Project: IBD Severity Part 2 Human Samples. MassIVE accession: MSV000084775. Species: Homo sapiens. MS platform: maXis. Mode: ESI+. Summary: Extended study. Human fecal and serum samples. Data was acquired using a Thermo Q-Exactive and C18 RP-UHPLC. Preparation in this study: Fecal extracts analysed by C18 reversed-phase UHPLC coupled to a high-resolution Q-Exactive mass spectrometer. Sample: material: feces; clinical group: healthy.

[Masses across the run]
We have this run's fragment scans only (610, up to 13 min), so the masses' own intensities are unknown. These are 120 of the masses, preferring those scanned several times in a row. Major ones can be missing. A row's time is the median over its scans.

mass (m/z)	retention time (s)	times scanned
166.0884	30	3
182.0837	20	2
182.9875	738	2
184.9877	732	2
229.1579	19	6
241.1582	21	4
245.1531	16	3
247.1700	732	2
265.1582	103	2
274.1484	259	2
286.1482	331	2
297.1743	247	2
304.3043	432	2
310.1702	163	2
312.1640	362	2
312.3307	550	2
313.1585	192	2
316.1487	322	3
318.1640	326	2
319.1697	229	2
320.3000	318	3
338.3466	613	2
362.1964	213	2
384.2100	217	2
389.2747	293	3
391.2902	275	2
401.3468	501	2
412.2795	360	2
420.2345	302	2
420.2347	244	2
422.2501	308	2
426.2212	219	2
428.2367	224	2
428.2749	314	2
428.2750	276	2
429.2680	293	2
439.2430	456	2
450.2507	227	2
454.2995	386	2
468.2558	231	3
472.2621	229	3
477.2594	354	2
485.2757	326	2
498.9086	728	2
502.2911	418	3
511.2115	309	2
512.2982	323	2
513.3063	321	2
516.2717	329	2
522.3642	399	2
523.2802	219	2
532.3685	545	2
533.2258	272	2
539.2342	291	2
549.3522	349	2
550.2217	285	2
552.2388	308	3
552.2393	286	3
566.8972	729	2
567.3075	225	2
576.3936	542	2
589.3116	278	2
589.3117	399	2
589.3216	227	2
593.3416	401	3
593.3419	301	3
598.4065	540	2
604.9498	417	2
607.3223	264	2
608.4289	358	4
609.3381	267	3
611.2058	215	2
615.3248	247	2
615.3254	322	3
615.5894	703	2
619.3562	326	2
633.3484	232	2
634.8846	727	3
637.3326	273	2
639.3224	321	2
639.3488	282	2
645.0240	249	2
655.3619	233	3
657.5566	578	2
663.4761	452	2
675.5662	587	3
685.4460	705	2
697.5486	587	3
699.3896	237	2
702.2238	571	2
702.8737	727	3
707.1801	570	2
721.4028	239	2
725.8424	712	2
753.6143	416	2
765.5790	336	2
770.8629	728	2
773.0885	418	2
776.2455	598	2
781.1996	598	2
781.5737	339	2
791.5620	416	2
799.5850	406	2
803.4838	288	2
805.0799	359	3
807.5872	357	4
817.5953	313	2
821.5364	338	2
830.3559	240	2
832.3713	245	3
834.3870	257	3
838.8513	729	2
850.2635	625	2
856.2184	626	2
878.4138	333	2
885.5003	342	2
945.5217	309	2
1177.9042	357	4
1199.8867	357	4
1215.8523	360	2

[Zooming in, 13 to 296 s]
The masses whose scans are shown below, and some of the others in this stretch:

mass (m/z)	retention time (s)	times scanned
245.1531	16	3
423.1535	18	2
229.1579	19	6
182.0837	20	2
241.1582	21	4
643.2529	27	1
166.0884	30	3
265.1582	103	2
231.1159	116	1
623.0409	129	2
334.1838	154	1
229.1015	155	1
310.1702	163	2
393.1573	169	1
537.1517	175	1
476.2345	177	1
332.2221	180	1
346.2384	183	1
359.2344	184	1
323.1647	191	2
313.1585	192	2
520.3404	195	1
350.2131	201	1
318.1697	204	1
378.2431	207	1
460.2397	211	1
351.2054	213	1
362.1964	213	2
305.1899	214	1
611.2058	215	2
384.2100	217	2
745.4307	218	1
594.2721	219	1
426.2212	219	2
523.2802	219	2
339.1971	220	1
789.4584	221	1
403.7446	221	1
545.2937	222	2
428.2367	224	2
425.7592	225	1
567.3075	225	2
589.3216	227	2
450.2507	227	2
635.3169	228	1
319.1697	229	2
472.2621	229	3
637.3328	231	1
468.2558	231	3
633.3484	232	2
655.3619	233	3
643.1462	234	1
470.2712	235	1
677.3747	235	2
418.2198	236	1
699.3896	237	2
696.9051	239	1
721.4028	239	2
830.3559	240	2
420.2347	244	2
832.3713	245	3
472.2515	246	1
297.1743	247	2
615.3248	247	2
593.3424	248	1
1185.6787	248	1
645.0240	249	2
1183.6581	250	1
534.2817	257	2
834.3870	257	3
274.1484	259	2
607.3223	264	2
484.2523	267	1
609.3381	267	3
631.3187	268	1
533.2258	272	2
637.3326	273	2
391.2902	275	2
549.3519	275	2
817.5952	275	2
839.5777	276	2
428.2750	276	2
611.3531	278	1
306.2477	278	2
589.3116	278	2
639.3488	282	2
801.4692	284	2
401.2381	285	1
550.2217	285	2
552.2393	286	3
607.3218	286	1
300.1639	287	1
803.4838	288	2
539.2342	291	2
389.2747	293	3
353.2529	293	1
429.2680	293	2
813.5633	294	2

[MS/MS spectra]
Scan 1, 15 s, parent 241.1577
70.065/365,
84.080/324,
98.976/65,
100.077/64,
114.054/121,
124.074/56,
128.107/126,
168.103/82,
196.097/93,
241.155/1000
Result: Best ion formula, uncertain: C12H21N2O3+. A better scan would help confirm this.
Assigned peaks: 70.065 C4H8N+ | 84.080 C5H10N+ | 100.077 C5H10NO+ | 114.054 C5H8NO2+ | 124.074 C7H10NO+ | 128.107 C7H14NO+ | 196.097 C10H14NO3+ (loss of C2H7N) | 241.155 C12H21N2O3+ (precursor)

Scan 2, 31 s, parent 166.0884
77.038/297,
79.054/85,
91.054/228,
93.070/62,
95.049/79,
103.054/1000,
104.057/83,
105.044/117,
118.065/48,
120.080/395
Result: Tentatively Phenylalanine, NC(Cc1ccccc1)C(=O)O (C9H11NO2, [M+H]+).
Chance of each structure for C9H11NO2 [M+H]+: Phenylalanine, NC(Cc1ccccc1)C(=O)O (0.67) | none of these (0.33)
Assigned peaks: 77.038 C6H5+ (loss of C3H7NO2) | 79.054 C6H7+ (loss of C3H5NO2) | 91.054 C7H7+ (loss of C2H5NO2) | 93.070 C7H9+ (loss of C2H3NO2) | 95.049 C6H7O+ (loss of C3H5NO) | 103.054 C8H7+ (loss of CH5NO2) | 118.065 C8H8N+ (loss of CH4O2) | 120.080 C8H10N+ (loss of CH2O2)

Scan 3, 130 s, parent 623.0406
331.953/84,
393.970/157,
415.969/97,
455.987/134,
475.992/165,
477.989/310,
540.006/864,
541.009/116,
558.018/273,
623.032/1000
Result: Reads as inorganic or metal-containing ion. A better scan would help confirm this.

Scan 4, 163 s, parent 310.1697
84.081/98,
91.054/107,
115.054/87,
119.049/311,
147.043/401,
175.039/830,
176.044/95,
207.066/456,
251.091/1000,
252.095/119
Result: [M]+ of C16H24NO5, probably Sinapine, COc1cc(C=CC(=O)OCC[N+](C)(C)C)cc(OC)c1O. A better scan would help confirm this.
Chance of each structure for C16H24NO5 [M]+: Sinapine, COc1cc(C=CC(=O)OCC[N+](C)(C)C)cc(OC)c1O (0.74) | none of these (0.26)
Assigned peaks: 84.081 C5H10N+ | 91.054 C7H7+ benzyl/tropylium | 115.054 C9H7+ | 119.049 C8H7O+ | 147.043 C9H7O2+ coumaroyl acylium | 207.066 C11H11O4+ from *C(=O)C=Cc1cc(OC)c(O)c(OC)c1 | 251.091 C13H15O5+ from *CCOC(=O)C=Cc1cc(OC)c(O)c(OC)c1

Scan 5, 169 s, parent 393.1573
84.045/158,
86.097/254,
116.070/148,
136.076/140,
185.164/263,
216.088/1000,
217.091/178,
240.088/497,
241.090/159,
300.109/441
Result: C16H21N6O6+; most likely C16H20N6O6 as [M+H]+. No structure assigned. A better scan would help confirm this.
Chance of each structure for C16H20N6O6 [M+H]+: COC(=O)NC(C(=O)OC)C(O)Cc1c(C)nc2n(C)c3nc[nH]c3c(=O)n12 (0.47) | none of these (0.53)
Assigned peaks: 84.045 C4H6NO+ | 86.097 C5H12N+ | 116.070 C5H10NO2+ | 136.076 C8H10NO+ | 240.088 C12H10N5O+ | 300.109 C14H14N5O3+ (loss of C2H7NO3)

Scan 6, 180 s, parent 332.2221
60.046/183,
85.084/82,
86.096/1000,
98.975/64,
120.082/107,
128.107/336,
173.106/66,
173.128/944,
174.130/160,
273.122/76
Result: C15H30N3O5+; most likely C15H29N3O5 as [M+H]+. No structure assigned. A better scan would help confirm this.
Chance of each structure for C15H29N3O5 [M+H]+: Ser-Ile-Ile, CCC(C)C(NC(=O)C(NC(=O)C(N)CO)C(C)CC)C(=O)O (0.13) | Ser-Ile-Leu, CCC(C)C(NC(=O)C(N)CO)C(=O)NC(CC(C)C)C(=O)O (0.08) | Ser-Leu-Leu, CC(C)CC(NC(=O)C(CC(C)C)NC(=O)C(N)CO)C(=O)O (0.03) | Ser-Leu-Ile, CCC(C)C(NC(=O)C(CC(C)C)NC(=O)C(N)CO)C(=O)O (0.03) | none of these (0.73)
Assigned peaks: 60.046 C2H6NO+ | 86.096 C5H12N+ | 128.107 C7H14NO+ | 173.106 C11H13N2+ | 173.128 C8H17N2O2+

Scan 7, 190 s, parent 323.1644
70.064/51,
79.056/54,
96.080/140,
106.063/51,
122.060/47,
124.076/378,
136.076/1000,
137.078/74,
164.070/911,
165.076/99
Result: Best ion formula, uncertain: C16H23N2O5+. A better scan would help confirm this.
Assigned peaks: 70.064 C4H8N+ | 79.056 C6H7+ | 96.080 C6H10N+ | 106.063 C7H8N+ | 122.060 C7H8NO+ | 124.076 C7H10NO+ | 136.076 C8H10NO+ | 164.070 C9H10NO2+

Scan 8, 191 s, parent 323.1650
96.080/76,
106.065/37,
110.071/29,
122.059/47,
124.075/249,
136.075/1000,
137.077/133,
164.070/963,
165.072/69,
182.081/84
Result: Best ion formula, uncertain: C16H23N2O5+. A better scan would help confirm this.
Assigned peaks: 96.080 C6H10N+ | 122.059 C7H8NO+ | 124.075 C7H10NO+ | 136.075 C8H10NO+ | 164.070 C9H10NO2+ | 182.081 C9H12NO3+

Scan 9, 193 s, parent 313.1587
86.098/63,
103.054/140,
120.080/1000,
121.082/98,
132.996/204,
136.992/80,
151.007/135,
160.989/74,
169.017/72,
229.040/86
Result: Likely Phe-Phe, NC(Cc1ccccc1)C(=O)NC(Cc1ccccc1)C(=O)O or a close isomer (C18H20N2O3, [M+H]+). A better scan would help confirm this.
Assigned peaks: 86.098 C5H12N+ | 103.054 C8H7+ | 120.080 C8H10N+

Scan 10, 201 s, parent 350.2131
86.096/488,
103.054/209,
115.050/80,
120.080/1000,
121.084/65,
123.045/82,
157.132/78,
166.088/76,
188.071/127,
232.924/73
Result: C18H28N3O4+; most likely C18H27N3O4 as [M+H]+. No structure assigned. A better scan would help confirm this.
Assigned peaks: 86.096 C5H12N+ | 103.054 C8H7+ | 115.050 C4H7N2O2+ | 120.080 C8H10N+ | 123.045 C7H7O2+ | 157.132 C8H17N2O+ | 188.071 C11H10NO2+

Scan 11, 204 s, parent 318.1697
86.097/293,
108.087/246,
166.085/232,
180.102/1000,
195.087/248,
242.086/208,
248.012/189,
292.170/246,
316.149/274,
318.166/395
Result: Best ion formula, uncertain: C18H24NO4+. A better scan would help confirm this.
Assigned peaks: 86.097 C5H12N+ | 166.085 C9H12NO2+ | 180.102 C10H14NO2+ | 318.166 C18H24NO4+ (precursor)

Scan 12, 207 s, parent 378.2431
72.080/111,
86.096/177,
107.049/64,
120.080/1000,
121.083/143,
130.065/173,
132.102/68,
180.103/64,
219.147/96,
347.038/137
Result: C20H32N3O4+; most likely C20H31N3O4 as [M+H]+. No structure assigned. A better scan would help confirm this.
Chance of each structure for C20H31N3O4 [M+H]+: Val-Leu-Phe, CC(C)CC(NC(=O)C(N)C(C)C)C(=O)NC(Cc1ccccc1)C(=O)O (0.13) | Val-Ile-Phe, CCC(C)C(NC(=O)C(N)C(C)C)C(=O)NC(Cc1ccccc1)C(=O)O (0.06) | none of these (0.81)
Assigned peaks: 72.080 C4H10N+ | 86.096 C5H12N+ | 107.049 C7H7O+ | 120.080 C8H10N+ | 130.065 C9H8N+ | 132.102 C6H14NO2+ | 180.103 C10H14NO2+ | 219.147 C13H19N2O+

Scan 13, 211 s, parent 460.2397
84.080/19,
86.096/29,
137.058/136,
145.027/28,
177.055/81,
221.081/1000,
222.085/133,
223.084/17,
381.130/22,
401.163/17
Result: Best ion formula, uncertain: C25H34NO7+.
Chance of each structure for C25H34NO7 [M]+: COc1cc(CC(CO)Oc2ccc(C=CC(=O)OCC[N+](C)(C)C)cc2OC)ccc1O (in silico) (0.11) | none of these (0.89)
Assigned peaks: 137.058 C8H9O2+ | 177.055 C10H9O3+ | 221.081 C12H13O4+

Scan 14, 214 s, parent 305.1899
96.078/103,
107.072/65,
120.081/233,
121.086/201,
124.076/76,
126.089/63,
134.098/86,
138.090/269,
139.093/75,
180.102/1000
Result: Best ion formula, uncertain: C17H25N2O3+. A better scan would help confirm this.
Assigned peaks: 120.081 C8H10N+ | 121.086 C5H13O3+ | 124.076 C7H10NO+ | 126.089 C7H12NO+ | 138.090 C8H12NO+ | 180.102 C10H14NO2+

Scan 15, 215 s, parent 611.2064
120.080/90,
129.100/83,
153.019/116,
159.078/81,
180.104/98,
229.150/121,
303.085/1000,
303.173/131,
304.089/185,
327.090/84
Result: Tentatively Hesperidin, COc1ccc(C2CC(=O)c3c(O)cc(OC4OC(COC5OC(C)C(O)C(O)C5O)C(O)C(O)C4O)cc3O2)cc1O or a related isomer (C28H34O15, [M+H]+). This ion alone may not settle the call.
Assigned peaks: 159.078 C11H11O+ | 303.085 C16H15O6+ | 303.173 C22H23O+ | 327.090 C11H19O11+

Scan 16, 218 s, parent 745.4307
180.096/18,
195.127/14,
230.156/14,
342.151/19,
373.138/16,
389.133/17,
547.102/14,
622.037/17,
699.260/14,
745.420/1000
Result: Best ion formula, uncertain: C32H66NaO17+. This ion alone may not settle the call.

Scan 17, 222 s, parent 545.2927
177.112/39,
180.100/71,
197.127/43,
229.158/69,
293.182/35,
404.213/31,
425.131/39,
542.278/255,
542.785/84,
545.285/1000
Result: Best ion formula, uncertain: C38H38N2Na+. This ion alone may not settle the call.

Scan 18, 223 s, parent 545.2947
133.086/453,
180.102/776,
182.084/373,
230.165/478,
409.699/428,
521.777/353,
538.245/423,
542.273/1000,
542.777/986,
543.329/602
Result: Best ion formula, uncertain: C38H38N2Na+. This ion alone may not settle the call.

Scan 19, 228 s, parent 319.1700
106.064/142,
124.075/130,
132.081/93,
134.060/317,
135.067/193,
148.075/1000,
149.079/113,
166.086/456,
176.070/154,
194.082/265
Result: C17H23N2O4+; most likely C17H22N2O4 as [M+H]+. No structure assigned.
Assigned peaks: 106.064 C7H8N+ | 124.075 C7H10NO+ | 132.081 C9H10N+ | 134.060 C8H8NO+ | 148.075 C9H10NO+ | 166.086 C9H12NO2+ | 176.070 C10H10NO2+ | 194.082 C10H12NO3+

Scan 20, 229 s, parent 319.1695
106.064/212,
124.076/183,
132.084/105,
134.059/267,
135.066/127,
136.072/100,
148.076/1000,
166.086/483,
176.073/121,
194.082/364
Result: C17H23N2O4+; most likely C17H22N2O4 as [M+H]+. No structure assigned.
Assigned peaks: 106.064 C7H8N+ | 124.076 C7H10NO+ | 134.059 C8H8NO+ | 135.066 C5H11O4+ | 148.076 C9H10NO+ | 166.086 C9H12NO2+ | 194.082 C10H12NO3+

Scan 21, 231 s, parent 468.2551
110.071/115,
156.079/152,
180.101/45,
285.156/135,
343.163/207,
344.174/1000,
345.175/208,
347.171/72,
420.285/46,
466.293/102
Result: Best ion formula, uncertain: C26H34N3O5+. The call may need more than this one scan.
Assigned peaks: 110.071 C5H8N3+ | 156.079 C11H10N+ | 180.101 C10H14NO2+ | 343.163 C19H23N2O4+

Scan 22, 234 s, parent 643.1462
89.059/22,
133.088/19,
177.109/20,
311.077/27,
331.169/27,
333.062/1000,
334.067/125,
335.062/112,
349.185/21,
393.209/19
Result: Best ion formula, uncertain: C24H28N8NaO8S2+.

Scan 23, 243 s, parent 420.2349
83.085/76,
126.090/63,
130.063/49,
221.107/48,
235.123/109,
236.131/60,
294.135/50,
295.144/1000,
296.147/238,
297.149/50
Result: Best ion formula, uncertain: C25H30N3O3+. A better scan would help confirm this.
Assigned peaks: 83.085 C6H11+ | 126.090 C7H12NO+ | 130.063 C9H8N+ | 221.107 C15H13N2+ | 235.123 C16H15N2+

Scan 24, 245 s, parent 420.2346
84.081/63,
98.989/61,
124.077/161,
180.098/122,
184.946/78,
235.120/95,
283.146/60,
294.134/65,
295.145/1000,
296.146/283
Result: Best ion formula, uncertain: C25H30N3O3+. A better scan would help confirm this.
Assigned peaks: 84.081 C5H10N+ | 235.120 C16H15N2+

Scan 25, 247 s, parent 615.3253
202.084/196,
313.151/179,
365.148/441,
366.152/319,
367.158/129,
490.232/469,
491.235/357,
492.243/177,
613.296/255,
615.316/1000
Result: Tentatively Urobilinogen, CCC1=C(C)C(Cc2[nH]c(Cc3[nH]c(CC4NC(=O)C(C)=C4CC)c(C)c3CCC(=O)O)c(CCC(=O)O)c2C)NC1=O (C33H44N4O6, [M+Na]+). Class: Tetrapyrroles and derivatives.
Chance of each structure for C33H44N4O6 [M+Na]+: Urobilinogen, CCC1=C(C)C(Cc2[nH]c(Cc3[nH]c(CC4NC(=O)C(C)=C4CC)c(C)c3CCC(=O)O)c(CCC(=O)O)c2C)NC1=O (0.60) | CCC1=C(C)C(Cc2[nH]c(Cc3[nH]c(CC4NC(=O)C(CC)=C4C)c(C)c3CCC(=O)O)c(CCC(=O)O)c2C)NC1=O (0.05) | none of these (0.35)

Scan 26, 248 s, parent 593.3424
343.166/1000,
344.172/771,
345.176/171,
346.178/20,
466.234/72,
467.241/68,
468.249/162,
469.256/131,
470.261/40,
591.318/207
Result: Elutes with scan 25, and the two masses fit one molecule, C33H44N4O6, as [M+Na]+ there and [M+H]+ here. So this ion is probably C33H45N4O6+.
Chance of each structure for C33H44N4O6 [M+H]+: CCC1=C(C)C(=O)NC1CC1=NC(=Cc2[nH]c(CC3NC(=O)C(CC)C3C)c(C)c2CCC(=O)O)C(CCC(=O)O)=C1C (in silico) (0.10) | CCC=C(C)C(Cc1[nH]c(C=C2N=C(CC3NC(=O)C(C)=C3CC)C(C)=C2CCC(=O)O)c(CCC(=O)O)c1C)NC=O (0.03) | none of these (0.87)
Assigned peaks: 344.172 C22H22N3O+ | 467.241 C28H35O6+ | 469.256 C28H37O6+

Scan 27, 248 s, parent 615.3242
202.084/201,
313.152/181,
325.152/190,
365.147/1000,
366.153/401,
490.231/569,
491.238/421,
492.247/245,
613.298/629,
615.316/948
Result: Tentatively Urobilinogen, CCC1=C(C)C(Cc2[nH]c(Cc3[nH]c(CC4NC(=O)C(C)=C4CC)c(C)c3CCC(=O)O)c(CCC(=O)O)c2C)NC1=O (C33H44N4O6, [M+Na]+).
Chance of each structure for C33H44N4O6 [M+Na]+: Urobilinogen, CCC1=C(C)C(Cc2[nH]c(Cc3[nH]c(CC4NC(=O)C(C)=C4CC)c(C)c3CCC(=O)O)c(CCC(=O)O)c2C)NC1=O (0.61) | CCC1=C(C)C(Cc2[nH]c(Cc3[nH]c(CC4NC(=O)C(CC)=C4C)c(C)c3CCC(=O)O)c(CCC(=O)O)c2C)NC1=O (0.05) | none of these (0.34)

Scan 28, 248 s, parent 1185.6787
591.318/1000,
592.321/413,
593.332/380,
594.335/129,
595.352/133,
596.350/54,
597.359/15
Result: Appears at about the same time as scan 25, and the two masses fit one molecule, C33H44N4O6, as [M+Na]+ there and [2M+H]+ here. So this ion is probably C66H89N8O12+.

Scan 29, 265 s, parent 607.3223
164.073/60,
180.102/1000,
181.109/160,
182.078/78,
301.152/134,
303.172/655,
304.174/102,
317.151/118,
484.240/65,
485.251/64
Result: C33H43N4O7+; most likely C33H42N4O7 as [M+H]+. No structure assigned.
Assigned peaks: 180.102 C10H14NO2+

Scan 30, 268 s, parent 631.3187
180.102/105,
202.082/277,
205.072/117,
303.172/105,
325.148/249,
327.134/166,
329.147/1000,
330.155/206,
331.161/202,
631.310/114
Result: Best ion formula, uncertain: C33H44N4NaO7+. This ion alone may not settle the call.
Assigned peaks: 180.102 C10H14NO2+

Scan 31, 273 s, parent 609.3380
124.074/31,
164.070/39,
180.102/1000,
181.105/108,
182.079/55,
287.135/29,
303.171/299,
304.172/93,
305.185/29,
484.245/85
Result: Best ion formula, uncertain: C33H45N4O7+. A better scan would help confirm this.
Chance of each structure for C33H44N4O7 [M+H]+: CCC1=C(C)C(Cc2[nH]c(Cc3[nH]c(CC4NC(=O)C(C)=C4CCO)c(C)c3CCC(=O)O)c(CCC(=O)O)c2C)NC1=O (0.14) | none of these (0.86)
Assigned peaks: 180.102 C10H14NO2+ | 182.079 C9H12NO3+

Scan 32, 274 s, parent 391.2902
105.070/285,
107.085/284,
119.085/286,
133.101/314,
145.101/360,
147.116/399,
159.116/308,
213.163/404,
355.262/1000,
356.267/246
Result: Best ion formula, uncertain: C24H39O4+. A better scan would help confirm this.
Chance of each structure: CC(CCC(=O)O)C1CCC2C3CC(=O)C4CC(O)CCC4(C)C3CCC12C as [M+H]+ (0.13) | 3beta,7beta-Dihydroxychol-5-en-24-oic Acid, CC(CCC(=O)O)C1CCC2C3C(O)C=C4CC(O)CCC4(C)C3CCC12C as [M+H]+ (0.05) | Muricholic acid, CC(CCC(=O)O)C1CCC2C3C(O)C(O)C4CC(O)CCC4(C)C3CCC12C as [M+H-H2O]+ (0.03) | 12alpha-hydroxy-3-oxo-5beta-cholan-24-oate, CC(CCC(=O)O)C1CCC2C3CCC4CC(=O)CCC4(C)C3CC(O)C12C as [M+H]+ (0.03) | none of these (0.76)
Assigned peaks: 105.070 C8H9+ | 107.085 C8H11+ | 119.085 C9H11+ | 133.101 C10H13+ | 145.101 C11H13+ | 147.116 C11H15+ | 159.116 C12H15+ | 213.163 C16H21+ | 355.262 C24H35O2+ (loss of 2 H2O)

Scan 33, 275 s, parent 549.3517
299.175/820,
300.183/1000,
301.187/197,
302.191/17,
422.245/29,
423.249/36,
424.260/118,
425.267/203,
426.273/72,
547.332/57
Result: Best ion formula, uncertain: C32H45N4O4+. A better scan would help confirm this.
Assigned peaks: 425.267 C27H37O4+

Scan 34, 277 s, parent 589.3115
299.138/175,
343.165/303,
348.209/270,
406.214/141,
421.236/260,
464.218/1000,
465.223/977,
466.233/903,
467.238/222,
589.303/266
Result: C33H41N4O6+; most likely C33H40N4O6 as [M+H]+. No structure assigned. A better scan would help confirm this.
Chance of each structure for C33H40N4O6 [M+H]+: CCC1=C(C)C(C=c2[nH]c(=Cc3[nH]c(CC4NC(=O)C(C)=C4CC)c(C)c3CCC(=O)O)c(CCC(=O)O)c2C)=NC1=O (0.38) | none of these (0.62)
Assigned peaks: 299.138 C17H19N2O3+ | 465.223 C28H33O6+

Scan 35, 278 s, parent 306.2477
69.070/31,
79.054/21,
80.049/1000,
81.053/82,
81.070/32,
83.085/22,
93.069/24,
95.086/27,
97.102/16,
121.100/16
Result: Best ion formula, uncertain: C19H32NO2+. A better scan would help confirm this.
Assigned peaks: 80.049 C5H6N+

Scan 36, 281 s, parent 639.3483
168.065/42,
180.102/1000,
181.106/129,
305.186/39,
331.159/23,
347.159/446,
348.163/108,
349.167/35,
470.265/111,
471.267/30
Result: C34H47N4O8+; most likely C34H46N4O8 as [M+H]+. No structure assigned.
Assigned peaks: 168.065 C8H10NO3+ | 180.102 C10H14NO2+

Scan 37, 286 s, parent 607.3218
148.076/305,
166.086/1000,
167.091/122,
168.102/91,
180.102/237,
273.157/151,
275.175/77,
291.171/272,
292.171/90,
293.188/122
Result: Best ion formula, uncertain: C33H43N4O7+.
Assigned peaks: 148.076 C9H10NO+ | 166.086 C9H12NO2+ | 168.102 C9H14NO2+ | 180.102 C10H14NO2+ | 293.188 C21H25O+

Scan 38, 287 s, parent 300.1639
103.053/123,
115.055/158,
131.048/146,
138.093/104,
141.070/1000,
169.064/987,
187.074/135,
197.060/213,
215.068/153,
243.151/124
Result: Best ion formula, uncertain: C18H22NO3+. A better scan would help confirm this.
Assigned peaks: 103.053 C8H7+ | 115.055 C9H7+ | 131.048 C9H7O+ | 141.070 C11H9+ | 169.064 C12H9O+ | 187.074 C12H11O2+ | 197.060 C13H9O2+ | 215.068 C13H11O3+ (loss of C5H11N)

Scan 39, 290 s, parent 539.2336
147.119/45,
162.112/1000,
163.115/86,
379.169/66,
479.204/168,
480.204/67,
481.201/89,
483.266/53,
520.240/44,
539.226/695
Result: Best ion formula, uncertain: C28H36NaO9+. A better scan would help confirm this.

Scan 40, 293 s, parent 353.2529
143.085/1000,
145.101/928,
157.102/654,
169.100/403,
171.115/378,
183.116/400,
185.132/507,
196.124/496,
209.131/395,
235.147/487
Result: Best ion formula, uncertain: C24H33O2+. A better scan would help confirm this.
Assigned peaks: 143.085 C11H11+ | 145.101 C11H13+ | 157.102 C12H13+ | 169.100 C13H13+ | 171.115 C13H15+ | 183.116 C14H15+ | 185.132 C14H17+ | 209.131 C16H17+ | 235.147 C18H19+

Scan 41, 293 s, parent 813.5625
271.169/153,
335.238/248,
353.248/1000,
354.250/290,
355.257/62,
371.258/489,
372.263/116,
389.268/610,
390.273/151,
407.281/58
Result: Best ion formula, uncertain: C48H77O10+. This ion alone may not settle the call.
Assigned peaks: 271.169 C18H23O2+ | 355.257 C24H35O2+ | 371.258 C24H35O3+ | 389.268 C24H37O4+ | 407.281 C24H39O5+

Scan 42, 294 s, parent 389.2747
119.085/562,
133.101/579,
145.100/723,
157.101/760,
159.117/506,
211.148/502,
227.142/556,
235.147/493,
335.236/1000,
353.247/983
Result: [M+H-H2O]+ of C24H38O5, probably 7-Ketodeoxycholic acid, CC(CCC(=O)O)C1CCC2C3C(=O)CC4CC(O)CCC4(C)C3CC(O)C12C. Class: Steroids and steroid derivatives.
Chance of each structure: 7-Ketodeoxycholic acid, CC(CCC(=O)O)C1CCC2C3C(=O)CC4CC(O)CCC4(C)C3CC(O)C12C as [M+H-H2O]+ (0.73) | 9(11),(5beta)-Cholenic acid-3alpha-ol-12-one, CC(CCC(=O)O)C1CCC2C3CCC4CC(O)CCC4(C)C3=CC(=O)C12C as [M+H]+ (0.04) | none of these (0.23)
Assigned peaks: 119.085 C9H11+ | 133.101 C10H13+ | 145.100 C11H13+ | 157.101 C12H13+ | 159.117 C12H15+ | 211.148 C16H19+ | 227.142 C16H19O+ | 335.236 C24H31O+ (loss of 3 H2O) | 353.247 C24H33O2+ (loss of 2 H2O)

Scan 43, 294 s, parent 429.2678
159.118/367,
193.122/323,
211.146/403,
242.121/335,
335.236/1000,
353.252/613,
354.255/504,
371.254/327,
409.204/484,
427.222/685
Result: Likely 7-Ketodeoxycholic acid, CC(CCC(=O)O)C1CCC2C3C(=O)CC4CC(O)CCC4(C)C3CC(O)C12C or a close isomer (C24H38O5, [M+Na]+). A better scan would help confirm this.
Chance of each structure for C24H38O5 [M+Na]+: 7-Ketodeoxycholic acid, CC(CCC(=O)O)C1CCC2C3C(=O)CC4CC(O)CCC4(C)C3CC(O)C12C (0.45) | CC(CCC(=O)O)C1CCC2C3C(=O)C(O)C4CC(O)CCC4(C)C3CCC12C (0.06) | CC(CCC(=O)O)C1CCC2C3C(=O)CC4CC(O)CCC4(C)C3C(O)CC12C (0.05) | none of these (0.44)
Assigned peaks: 159.118 C12H15+ | 193.122 C12H17O2+

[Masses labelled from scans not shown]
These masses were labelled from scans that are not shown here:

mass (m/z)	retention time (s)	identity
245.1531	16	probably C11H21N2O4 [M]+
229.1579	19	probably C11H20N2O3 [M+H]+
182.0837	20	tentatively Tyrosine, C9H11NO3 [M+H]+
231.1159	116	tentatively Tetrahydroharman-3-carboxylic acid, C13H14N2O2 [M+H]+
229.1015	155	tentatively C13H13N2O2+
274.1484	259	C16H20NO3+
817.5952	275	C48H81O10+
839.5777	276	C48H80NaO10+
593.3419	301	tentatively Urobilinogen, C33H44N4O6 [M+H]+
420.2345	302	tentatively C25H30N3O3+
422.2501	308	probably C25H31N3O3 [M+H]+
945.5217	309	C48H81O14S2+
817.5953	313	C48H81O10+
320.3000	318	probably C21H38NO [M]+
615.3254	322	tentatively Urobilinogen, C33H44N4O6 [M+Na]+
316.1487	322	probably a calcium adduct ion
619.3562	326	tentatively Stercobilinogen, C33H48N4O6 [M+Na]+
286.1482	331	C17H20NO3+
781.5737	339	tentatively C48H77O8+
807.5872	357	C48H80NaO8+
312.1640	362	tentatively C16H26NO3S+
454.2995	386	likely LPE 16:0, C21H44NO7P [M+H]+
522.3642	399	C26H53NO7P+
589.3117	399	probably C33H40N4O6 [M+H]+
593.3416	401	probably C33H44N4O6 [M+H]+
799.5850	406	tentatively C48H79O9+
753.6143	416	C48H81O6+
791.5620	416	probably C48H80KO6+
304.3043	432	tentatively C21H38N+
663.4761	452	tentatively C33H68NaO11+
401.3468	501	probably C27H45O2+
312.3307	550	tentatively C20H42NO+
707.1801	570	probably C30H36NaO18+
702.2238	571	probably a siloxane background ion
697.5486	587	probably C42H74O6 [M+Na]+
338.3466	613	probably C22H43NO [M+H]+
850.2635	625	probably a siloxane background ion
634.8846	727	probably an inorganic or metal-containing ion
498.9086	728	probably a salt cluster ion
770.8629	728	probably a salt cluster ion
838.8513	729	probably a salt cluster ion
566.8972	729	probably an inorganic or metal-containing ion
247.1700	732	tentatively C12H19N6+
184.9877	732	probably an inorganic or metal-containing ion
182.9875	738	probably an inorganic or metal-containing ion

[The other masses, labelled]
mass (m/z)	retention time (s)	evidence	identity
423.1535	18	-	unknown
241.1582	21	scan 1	tentatively C12H21N2O3+
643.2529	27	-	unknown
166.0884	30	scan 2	tentatively Phenylalanine, C9H11NO2 [M+H]+
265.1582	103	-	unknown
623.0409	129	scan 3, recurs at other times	probably an inorganic or metal-containing ion (perhaps background, or a peak's tail)
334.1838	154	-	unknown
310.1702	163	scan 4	likely Sinapine, C16H24NO5 [M]+
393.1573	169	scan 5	probably C16H20N6O6 [M+H]+
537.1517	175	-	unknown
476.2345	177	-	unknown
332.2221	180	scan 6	probably C15H29N3O5 [M+H]+
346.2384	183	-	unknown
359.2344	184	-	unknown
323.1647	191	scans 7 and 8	tentatively C16H23N2O5+
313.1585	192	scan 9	likely Phe-Phe or an isomer, C18H20N2O3 [M+H]+
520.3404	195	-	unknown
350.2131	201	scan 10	probably C18H27N3O4 [M+H]+
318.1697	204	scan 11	tentatively C18H24NO4+, in a PEG-type series, so probably a contaminant
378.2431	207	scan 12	probably C20H31N3O4 [M+H]+
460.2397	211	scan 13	tentatively C25H34NO7+
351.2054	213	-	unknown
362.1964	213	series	likely an ethoxylated polymer, in a series 44.026 Da apart in neutral mass
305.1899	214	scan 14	tentatively C17H25N2O3+
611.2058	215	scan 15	tentatively Hesperidin or an isomer, C28H34O15 [M+H]+
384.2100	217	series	likely an ethoxylated polymer, in a series 44.026 Da apart in neutral mass
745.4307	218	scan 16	tentatively C32H66NaO17+
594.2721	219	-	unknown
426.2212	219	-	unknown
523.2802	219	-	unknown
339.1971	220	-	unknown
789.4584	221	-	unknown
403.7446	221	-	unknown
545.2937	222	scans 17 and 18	tentatively C38H38N2Na+
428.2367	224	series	likely an ethoxylated polymer, in a series 44.026 Da apart in neutral mass
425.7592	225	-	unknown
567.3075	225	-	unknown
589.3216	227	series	likely an ethoxylated polymer, in a series 44.026 Da apart in neutral mass
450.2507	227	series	likely an ethoxylated polymer, in a series 44.026 Da apart in neutral mass
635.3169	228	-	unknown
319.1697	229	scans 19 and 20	probably C17H22N2O4 [M+H]+
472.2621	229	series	likely an ethoxylated polymer, in a series 44.026 Da apart in neutral mass
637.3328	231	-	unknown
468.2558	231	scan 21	tentatively C26H34N3O5+
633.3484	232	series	likely an ethoxylated polymer, in a series 44.026 Da apart in neutral mass
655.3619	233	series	likely an ethoxylated polymer, in a series 44.026 Da apart in neutral mass
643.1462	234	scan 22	tentatively C24H28N8NaO8S2+
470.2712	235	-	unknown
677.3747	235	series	likely an ethoxylated polymer, in a series 44.026 Da apart in neutral mass
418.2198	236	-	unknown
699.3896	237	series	likely an ethoxylated polymer, in a series 44.026 Da apart in neutral mass
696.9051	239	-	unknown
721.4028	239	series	likely an ethoxylated polymer, in a series 44.026 Da apart in neutral mass
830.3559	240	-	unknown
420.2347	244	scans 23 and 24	tentatively C25H30N3O3+
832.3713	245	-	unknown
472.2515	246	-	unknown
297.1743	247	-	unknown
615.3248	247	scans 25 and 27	tentatively Urobilinogen, C33H44N4O6 [M+Na]+
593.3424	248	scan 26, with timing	probably [M+H]+ of the molecule that gives 615.3248 (tentatively Urobilinogen)
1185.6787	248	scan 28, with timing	probably [2M+H]+ of the molecule that gives 615.3248 (tentatively Urobilinogen)
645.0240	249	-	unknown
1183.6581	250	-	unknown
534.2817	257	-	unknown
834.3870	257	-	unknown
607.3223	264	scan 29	probably C33H42N4O7 [M+H]+
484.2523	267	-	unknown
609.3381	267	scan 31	tentatively C33H45N4O7+
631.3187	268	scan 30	tentatively C33H44N4NaO7+
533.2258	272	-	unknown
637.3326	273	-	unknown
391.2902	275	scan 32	tentatively C24H39O4+
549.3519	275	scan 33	tentatively C32H45N4O4+
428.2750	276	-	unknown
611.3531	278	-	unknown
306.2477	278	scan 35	tentatively C19H32NO2+
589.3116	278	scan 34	probably C33H40N4O6 [M+H]+
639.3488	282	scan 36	probably C34H46N4O8 [M+H]+
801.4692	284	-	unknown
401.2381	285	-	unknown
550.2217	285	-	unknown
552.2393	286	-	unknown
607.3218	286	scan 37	tentatively C33H43N4O7+
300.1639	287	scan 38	tentatively C18H22NO3+
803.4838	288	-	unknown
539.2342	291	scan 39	tentatively C28H36NaO9+
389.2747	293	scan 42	likely 7-Ketodeoxycholic acid, C24H38O5 [M+H-H2O]+
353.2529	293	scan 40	tentatively C24H33O2+
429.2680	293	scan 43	likely 7-Ketodeoxycholic acid or an isomer, C24H38O5 [M+Na]+
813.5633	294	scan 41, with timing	probably [2M+H]+ of the molecule that gives 429.2680 (likely 7-Ketodeoxycholic acid or an isomer)
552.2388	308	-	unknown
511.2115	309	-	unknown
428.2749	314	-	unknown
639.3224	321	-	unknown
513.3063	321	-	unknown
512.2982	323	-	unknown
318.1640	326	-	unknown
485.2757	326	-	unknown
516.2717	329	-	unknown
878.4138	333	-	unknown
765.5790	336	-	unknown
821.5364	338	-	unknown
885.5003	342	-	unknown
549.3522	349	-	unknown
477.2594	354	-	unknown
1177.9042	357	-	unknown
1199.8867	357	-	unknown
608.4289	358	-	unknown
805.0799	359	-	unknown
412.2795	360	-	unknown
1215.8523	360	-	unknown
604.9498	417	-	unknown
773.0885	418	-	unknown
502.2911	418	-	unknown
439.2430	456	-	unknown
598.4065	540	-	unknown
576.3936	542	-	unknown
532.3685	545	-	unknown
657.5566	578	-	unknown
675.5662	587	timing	probably [M+H]+ of the molecule that gives 697.5486 (C42H74O6)
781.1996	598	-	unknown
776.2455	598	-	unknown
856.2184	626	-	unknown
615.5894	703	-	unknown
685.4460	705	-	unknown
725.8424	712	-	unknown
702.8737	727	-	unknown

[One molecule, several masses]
- At 247 s, 3 masses probably come from one molecule, tentatively Urobilinogen (C33H44N4O6): 615.3248 [M+Na]+, 593.3424 [M+H]+ and 1185.6787 [2M+H]+.
- At 293 s, 2 masses probably come from one molecule, likely 7-Ketodeoxycholic acid or an isomer (C24H38O5): 429.2680 [M+Na]+ and 813.5633 [2M+H]+.
- At 587 s, 2 masses probably come from one molecule, C42H74O6: 697.5486 [M+Na]+ and 675.5662 [M+H]+.